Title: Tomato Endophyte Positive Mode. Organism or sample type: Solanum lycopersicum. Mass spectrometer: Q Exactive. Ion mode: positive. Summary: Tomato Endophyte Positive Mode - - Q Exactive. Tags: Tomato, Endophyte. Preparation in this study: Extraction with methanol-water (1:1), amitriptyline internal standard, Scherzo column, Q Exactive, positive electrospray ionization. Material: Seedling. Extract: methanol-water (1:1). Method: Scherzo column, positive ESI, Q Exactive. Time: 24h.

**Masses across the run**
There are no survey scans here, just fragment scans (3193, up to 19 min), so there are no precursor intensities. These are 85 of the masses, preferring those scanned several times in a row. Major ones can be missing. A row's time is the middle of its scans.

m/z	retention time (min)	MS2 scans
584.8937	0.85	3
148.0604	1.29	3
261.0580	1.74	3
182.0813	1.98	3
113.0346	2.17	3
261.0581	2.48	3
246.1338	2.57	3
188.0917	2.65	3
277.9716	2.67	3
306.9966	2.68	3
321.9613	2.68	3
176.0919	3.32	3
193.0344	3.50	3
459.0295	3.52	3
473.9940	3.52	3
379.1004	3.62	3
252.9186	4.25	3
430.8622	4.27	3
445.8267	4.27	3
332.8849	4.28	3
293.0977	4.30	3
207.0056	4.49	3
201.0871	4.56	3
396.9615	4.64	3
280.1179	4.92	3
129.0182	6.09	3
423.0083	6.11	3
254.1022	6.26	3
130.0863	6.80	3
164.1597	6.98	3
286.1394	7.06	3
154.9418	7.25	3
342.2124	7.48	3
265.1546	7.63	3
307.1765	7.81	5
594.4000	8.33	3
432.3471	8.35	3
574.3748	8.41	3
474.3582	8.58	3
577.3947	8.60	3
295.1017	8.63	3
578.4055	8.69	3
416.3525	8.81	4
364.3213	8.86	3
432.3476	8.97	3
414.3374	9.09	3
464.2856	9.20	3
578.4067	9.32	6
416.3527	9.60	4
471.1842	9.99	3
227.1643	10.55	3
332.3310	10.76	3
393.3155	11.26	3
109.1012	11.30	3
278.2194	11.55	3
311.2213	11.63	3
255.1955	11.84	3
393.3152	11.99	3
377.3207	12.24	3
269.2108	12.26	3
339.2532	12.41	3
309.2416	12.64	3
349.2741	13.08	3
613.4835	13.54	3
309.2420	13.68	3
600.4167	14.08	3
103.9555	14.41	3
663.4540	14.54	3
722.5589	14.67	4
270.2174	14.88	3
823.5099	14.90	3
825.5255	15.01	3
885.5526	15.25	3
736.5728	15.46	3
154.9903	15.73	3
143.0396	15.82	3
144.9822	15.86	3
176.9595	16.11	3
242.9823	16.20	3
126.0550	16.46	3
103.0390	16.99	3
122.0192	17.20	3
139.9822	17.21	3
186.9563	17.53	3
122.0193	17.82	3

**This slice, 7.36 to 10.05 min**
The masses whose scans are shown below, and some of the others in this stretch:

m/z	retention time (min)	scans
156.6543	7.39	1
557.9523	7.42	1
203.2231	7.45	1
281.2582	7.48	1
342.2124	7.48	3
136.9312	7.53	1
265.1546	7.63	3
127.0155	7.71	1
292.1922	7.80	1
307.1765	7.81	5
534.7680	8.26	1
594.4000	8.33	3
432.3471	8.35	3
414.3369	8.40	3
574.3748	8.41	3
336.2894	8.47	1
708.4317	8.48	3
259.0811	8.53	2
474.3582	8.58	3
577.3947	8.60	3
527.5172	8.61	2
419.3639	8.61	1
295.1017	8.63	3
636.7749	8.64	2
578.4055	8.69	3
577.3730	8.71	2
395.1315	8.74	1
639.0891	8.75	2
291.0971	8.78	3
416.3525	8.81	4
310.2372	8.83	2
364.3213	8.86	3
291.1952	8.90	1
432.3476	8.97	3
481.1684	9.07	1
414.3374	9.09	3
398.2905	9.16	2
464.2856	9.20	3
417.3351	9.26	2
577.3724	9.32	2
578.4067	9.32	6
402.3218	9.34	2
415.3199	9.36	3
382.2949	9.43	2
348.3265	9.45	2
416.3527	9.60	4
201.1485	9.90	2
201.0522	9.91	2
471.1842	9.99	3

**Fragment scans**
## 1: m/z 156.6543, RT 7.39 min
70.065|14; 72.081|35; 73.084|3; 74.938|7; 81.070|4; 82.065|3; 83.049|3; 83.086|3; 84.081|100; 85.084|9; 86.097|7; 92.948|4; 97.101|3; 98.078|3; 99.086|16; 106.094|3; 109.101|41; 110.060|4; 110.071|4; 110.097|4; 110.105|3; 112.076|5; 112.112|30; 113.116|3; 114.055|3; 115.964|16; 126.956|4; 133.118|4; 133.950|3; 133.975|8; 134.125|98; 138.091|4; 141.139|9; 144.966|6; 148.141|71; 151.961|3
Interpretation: Not annotated.

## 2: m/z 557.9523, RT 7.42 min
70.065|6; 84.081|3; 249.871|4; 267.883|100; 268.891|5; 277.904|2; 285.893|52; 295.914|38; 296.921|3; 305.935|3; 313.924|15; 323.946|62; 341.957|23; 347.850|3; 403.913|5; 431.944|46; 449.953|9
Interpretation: Likely inorganic or metal-containing ion.

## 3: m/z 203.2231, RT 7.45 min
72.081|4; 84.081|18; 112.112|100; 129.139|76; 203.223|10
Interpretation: [M+H]+ of C10H26N4: Spermine, NCCCNCCCCNCCCN. Much of the strong signal is not assigned to this ion.

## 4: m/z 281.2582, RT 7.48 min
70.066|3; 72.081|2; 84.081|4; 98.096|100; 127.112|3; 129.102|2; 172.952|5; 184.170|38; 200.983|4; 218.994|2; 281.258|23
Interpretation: Candidate ion formulas, none certain: C17H33N2O+, score 0.71. If C17H33N2O+: peaks explained: 184.170 C11H22NO+, 98.096 C6H12N+, 84.081 C5H10N+.

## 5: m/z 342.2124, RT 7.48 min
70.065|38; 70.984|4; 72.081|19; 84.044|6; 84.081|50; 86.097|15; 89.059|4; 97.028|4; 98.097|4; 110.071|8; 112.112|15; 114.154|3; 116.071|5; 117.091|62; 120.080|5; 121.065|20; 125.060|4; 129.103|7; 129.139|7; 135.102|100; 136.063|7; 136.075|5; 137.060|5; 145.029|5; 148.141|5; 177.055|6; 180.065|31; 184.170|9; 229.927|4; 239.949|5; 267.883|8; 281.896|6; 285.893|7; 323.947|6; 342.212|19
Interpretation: Candidate ion formulas, none certain: C14H32NO8+, score 0.51. If C14H32NO8+: assigned ions: 184.170 C11H22NO+, 180.065 C9H10NO3+, 177.055 C10H9O3+, 145.029 C9H5O2+, 137.060 C8H9O2+, 135.102 C6H15O3+, 125.060 C7H9O2+, 121.065 C8H9O+, 117.091 C6H13O2+, 97.028 C5H5O2+, 89.059 C4H9O2+.

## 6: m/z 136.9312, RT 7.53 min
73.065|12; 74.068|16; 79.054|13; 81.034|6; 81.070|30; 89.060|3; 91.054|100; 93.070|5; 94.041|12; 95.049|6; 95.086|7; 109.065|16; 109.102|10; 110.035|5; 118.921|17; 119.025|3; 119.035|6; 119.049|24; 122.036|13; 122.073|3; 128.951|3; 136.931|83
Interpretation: Mass differences fit H2O to 118.921.

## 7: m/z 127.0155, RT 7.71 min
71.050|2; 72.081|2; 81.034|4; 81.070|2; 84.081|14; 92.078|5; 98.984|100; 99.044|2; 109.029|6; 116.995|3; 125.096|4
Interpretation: Mass differences fit C2H4 to 98.984.

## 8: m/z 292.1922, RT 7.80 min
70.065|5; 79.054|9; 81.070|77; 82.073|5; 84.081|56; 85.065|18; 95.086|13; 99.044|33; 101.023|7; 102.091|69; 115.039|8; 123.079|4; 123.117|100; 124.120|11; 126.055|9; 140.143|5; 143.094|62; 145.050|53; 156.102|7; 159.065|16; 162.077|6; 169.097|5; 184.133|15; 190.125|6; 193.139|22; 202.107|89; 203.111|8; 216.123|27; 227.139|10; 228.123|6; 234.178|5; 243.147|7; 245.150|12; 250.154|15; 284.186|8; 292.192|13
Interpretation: Fragments with one fitting formula: 126.055 C6H8NO2+, 123.117 C9H15+, 115.039 C5H7O3+, 102.091 C5H12NO+, 101.023 C4H5O3+, 99.044 C5H7O2+, 95.086 C7H11+, 85.065 C5H9O+, 84.081 C5H10N+, 81.070 C6H9+, 79.054 C6H7+.

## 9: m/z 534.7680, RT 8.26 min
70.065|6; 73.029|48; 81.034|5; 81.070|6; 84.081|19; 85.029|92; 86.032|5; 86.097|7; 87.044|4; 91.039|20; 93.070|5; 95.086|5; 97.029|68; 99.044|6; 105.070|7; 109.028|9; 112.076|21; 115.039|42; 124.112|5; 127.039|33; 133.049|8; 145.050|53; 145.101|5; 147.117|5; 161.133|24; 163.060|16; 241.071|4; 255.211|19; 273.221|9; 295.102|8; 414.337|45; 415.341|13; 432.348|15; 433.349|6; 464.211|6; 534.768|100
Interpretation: Fragments with one fitting formula: 161.133 C12H17+, 147.117 C11H15+, 145.101 C11H13+, 127.039 C6H7O3+, 124.112 C8H14N+, 115.039 C5H7O3+, 109.028 C6H5O2+, 105.070 C8H9+, 99.044 C5H7O2+, 97.029 C5H5O2+, 95.086 C7H11+, 93.070 C7H9+, 91.039 C3H7O3+, 86.097 C5H12N+, 85.029 C4H5O2+, 84.081 C5H10N+, 81.070 C6H9+, 81.034 C5H5O+, 73.029 C3H5O2+, 70.065 C4H8N+.

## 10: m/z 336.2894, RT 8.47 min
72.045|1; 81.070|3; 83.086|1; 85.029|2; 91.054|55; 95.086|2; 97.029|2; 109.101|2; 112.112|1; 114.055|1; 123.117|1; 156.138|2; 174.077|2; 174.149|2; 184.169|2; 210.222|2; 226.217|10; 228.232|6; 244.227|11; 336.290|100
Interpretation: C21H38NO2+; most likely C21H38NO2 as [M]+. No structure assigned. Likely class: Benzene and substituted derivatives.
Possible structures for C21H38NO2 [M]+ (probability):
- 0.18 C[N+](C)(CCCCCCCCCCC(O)CO)Cc1ccccc1 (in silico)
- 0.82 not listed
Peak formulas, by exact mass:
- 336.290: C21H38NO2+ precursor
- 244.227: C14H30NO2+
- 228.232: C14H30NO+
- 226.217: C14H28NO+
- 95.086: C7H11+
- 91.054: C7H7+
- 81.070: C6H9+

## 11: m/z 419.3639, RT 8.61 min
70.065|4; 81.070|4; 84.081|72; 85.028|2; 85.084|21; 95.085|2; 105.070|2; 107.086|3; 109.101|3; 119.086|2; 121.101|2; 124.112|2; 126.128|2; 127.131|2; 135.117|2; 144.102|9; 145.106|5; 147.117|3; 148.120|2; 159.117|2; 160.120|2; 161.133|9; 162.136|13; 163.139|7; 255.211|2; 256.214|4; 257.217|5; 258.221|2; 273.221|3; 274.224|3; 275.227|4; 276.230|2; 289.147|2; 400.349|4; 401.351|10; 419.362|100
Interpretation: Best ion formula, uncertain: C26H47N2O2+.
Peak formulas, by exact mass:
- 419.362: C26H47N2O2+ precursor
- 273.221: C19H29O+
- 161.133: C12H17+
- 147.117: C11H15+
- 144.102: C7H14NO2+
- 107.086: C8H11+
- 84.081: C5H10N+
- 81.070: C6H9+
- 70.065: C4H8N+

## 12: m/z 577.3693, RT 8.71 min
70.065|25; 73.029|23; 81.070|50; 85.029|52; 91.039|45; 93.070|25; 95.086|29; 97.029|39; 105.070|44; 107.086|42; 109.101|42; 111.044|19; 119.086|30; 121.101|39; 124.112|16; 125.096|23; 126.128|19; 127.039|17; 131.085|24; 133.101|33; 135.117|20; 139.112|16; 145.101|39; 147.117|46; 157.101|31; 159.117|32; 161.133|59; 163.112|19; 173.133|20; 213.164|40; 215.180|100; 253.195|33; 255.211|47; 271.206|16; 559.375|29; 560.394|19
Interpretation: Fragments with one fitting formula: 173.133 C13H17+, 163.112 C11H15O+, 161.133 C12H17+, 159.117 C12H15+, 157.101 C12H13+, 147.117 C11H15+, 145.101 C11H13+, 139.112 C9H15O+, 135.117 C10H15+, 133.101 C10H13+, 131.085 C10H11+, 127.039 C6H7O3+, 126.128 C8H16N+, 125.096 C8H13O+, 124.112 C8H14N+, 121.101 C9H13+, 119.086 C9H11+, 111.044 C6H7O2+, 109.101 C8H13+, 107.086 C8H11+, 105.070 C8H9+, 97.029 C5H5O2+, 95.086 C7H11+, 93.070 C7H9+, 91.039 C3H7O3+, 85.029 C4H5O2+, 81.070 C6H9+, 73.029 C3H5O2+, 70.065 C4H8N+. Candidate ion formulas, none certain: C28H53N2O10+, score 0.28.

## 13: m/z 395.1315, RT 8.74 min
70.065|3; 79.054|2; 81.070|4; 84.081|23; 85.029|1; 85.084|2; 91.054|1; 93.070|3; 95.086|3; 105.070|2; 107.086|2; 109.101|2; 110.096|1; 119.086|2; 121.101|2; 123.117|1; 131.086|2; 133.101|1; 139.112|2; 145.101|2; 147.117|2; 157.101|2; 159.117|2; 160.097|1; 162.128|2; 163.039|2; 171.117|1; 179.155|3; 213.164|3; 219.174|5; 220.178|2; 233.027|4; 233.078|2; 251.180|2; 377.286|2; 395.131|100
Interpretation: Fragments with one fitting formula: 171.117 C13H15+, 162.128 C11H16N+, 160.097 C7H14NO3+, 159.117 C12H15+, 157.101 C12H13+, 147.117 C11H15+, 145.101 C11H13+, 139.112 C9H15O+, 133.101 C10H13+, 131.086 C10H11+, 123.117 C9H15+, 121.101 C9H13+, 119.086 C9H11+, 110.096 C7H12N+, 109.101 C8H13+, 107.086 C8H11+, 105.070 C8H9+, 95.086 C7H11+, 93.070 C7H9+, 91.054 C7H7+, 85.029 C4H5O2+, 84.081 C5H10N+, 81.070 C6H9+, 79.054 C6H7+, 70.065 C4H8N+.

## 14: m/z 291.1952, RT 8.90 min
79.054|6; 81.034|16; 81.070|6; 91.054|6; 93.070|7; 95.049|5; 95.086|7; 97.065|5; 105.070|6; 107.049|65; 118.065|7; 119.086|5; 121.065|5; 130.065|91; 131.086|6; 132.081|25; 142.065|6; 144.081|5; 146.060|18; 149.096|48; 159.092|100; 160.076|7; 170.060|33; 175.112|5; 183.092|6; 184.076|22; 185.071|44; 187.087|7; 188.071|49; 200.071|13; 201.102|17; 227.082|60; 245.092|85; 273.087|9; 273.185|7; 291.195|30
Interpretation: Ion formula C18H27O3+; adduct and structure open. This scan alone may not settle the call. Much of the strong signal is not assigned to this ion.

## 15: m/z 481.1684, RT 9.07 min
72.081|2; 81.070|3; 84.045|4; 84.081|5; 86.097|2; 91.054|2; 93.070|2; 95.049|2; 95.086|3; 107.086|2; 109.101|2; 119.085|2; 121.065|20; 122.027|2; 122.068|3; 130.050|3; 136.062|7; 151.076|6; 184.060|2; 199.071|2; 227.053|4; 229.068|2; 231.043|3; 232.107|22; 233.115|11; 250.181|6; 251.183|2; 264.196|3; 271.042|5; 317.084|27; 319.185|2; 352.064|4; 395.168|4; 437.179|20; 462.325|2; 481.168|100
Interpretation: Mass differences fit CO2 to 437.179, C3H2O3 to 395.168. Fragments with one fitting formula: 136.062 C5H6N5+, 130.050 C5H8NO3+, 121.065 C8H9O+, 119.085 C9H11+, 109.101 C8H13+, 107.086 C8H11+, 95.086 C7H11+, 93.070 C7H9+, 91.054 C7H7+, 86.097 C5H12N+, 84.081 C5H10N+, 84.045 C4H6NO+, 81.070 C6H9+, 72.081 C4H10N+.

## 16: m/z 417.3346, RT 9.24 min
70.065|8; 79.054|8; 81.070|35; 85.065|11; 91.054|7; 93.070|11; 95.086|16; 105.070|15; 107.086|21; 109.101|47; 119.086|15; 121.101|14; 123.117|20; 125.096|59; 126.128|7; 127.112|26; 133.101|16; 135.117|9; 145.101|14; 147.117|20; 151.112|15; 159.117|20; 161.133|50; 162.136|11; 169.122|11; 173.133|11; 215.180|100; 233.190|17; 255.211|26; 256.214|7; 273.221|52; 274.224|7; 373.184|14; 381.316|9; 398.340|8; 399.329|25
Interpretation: C27H45O3+; most likely C27H44O3 as [M+H]+. No structure assigned.
Possible structures for C27H44O3 [M+H]+ (probability):
- 0.09 CC1CCC2(OC1)OC1CC3C4CCC5CCC(O)CC5(C)C4CCC3(C)C1C2C
- 0.04 CC1=C(CCC(C)CO)OC2CC3C4CCC5CC(O)CCC5(C)C4CCC3(C)C12
- 0.04 CC1CCC2(OC1)OC1CC3C4CCC5CCCCC5(C)C4CCC3(C)C1(O)C2C
- 0.04 Spirostan-23-ol, CC1COC2(OC3CC4C5CCC6CCCCC6(C)C5CCC4(C)C3C2C)C(O)C1
- 0.79 not listed
Peak formulas, by exact mass:
- 381.316: C27H41O+
- 273.221: C19H29O+
- 255.211: C19H27+
- 233.190: C16H25O+
- 215.180: C16H23+
- 173.133: C13H17+
- 169.122: C10H17O2+
- 161.133: C12H17+
- 159.117: C12H15+
- 151.112: C10H15O+
- 147.117: C11H15+
- 145.101: C11H13+
- 135.117: C10H15+
- 133.101: C10H13+
- 127.112: C8H15O+
- 125.096: C8H13O+
- 123.117: C9H15+
- 121.101: C9H13+
- 119.086: C9H11+
- 109.101: C8H13+
- 107.086: C8H11+
- 105.070: C8H9+
- 95.086: C7H11+
- 93.070: C7H9+
- 91.054: C7H7+
- 85.065: C5H9O+
- 81.070: C6H9+
- 79.054: C6H7+

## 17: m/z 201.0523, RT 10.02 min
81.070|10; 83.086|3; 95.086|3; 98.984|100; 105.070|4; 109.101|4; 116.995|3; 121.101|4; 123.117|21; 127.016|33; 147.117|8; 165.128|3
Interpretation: C5H14O6P+; most likely C5H13O6P as [M+H]+. No structure assigned. The call may need more than this one scan.
Possible structures for C5H13O6P [M+H]+ (probability):
- 0.28 2,3-dihydroxypropyl ethyl hydrogen phosphate, CCOP(=O)(O)OCC(O)CO
- 0.14 1,3-dihydroxypropan-2-yl ethyl hydrogen phosphate, CCOP(=O)(O)OC(CO)CO
- 0.58 not listed
Peak formulas, by exact mass:
- 127.016: C2H8O4P+
- 98.984: H4O4P+

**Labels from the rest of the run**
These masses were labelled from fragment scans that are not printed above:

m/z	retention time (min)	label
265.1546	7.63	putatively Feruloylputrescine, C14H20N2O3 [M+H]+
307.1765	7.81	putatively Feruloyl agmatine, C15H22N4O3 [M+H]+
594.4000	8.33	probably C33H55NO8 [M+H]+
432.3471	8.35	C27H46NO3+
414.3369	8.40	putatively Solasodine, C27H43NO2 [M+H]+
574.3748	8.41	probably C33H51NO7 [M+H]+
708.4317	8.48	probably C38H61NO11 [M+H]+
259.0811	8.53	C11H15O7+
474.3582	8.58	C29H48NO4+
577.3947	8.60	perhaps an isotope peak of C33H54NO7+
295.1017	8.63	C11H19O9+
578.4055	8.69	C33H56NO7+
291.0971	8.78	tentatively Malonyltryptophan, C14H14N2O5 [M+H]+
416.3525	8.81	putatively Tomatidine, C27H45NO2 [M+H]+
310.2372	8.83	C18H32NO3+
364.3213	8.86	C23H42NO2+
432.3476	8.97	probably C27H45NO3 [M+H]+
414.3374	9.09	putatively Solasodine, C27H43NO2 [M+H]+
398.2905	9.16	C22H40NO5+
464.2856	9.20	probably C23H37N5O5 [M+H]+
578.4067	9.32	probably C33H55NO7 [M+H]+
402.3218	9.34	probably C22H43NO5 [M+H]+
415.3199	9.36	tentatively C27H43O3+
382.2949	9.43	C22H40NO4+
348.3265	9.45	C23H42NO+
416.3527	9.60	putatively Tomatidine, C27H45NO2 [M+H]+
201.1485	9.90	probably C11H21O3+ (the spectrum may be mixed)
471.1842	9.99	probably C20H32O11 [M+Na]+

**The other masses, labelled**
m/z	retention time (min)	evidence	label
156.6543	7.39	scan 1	unassigned
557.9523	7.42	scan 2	probably an inorganic or metal-containing ion
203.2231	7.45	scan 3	likely Spermine, C10H26N4 [M+H]+ (the spectrum may be mixed)
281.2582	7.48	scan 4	unassigned
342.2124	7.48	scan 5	unassigned
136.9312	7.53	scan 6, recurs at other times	unassigned (perhaps background, or a peak's tail)
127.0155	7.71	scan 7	unassigned
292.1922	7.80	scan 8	unassigned
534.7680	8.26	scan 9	unassigned
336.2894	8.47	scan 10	probably C21H38NO2 [M]+
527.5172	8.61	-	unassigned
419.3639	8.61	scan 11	tentatively C26H47N2O2+
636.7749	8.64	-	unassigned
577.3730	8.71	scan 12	unassigned
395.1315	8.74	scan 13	unassigned
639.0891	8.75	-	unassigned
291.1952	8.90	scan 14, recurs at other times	probably C18H27O3+ (the spectrum may be mixed) (perhaps background, or a peak's tail)
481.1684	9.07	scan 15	unassigned
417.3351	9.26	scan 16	probably C27H44O3 [M+H]+
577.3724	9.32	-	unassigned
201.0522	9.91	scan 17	probably C5H13O6P [M+H]+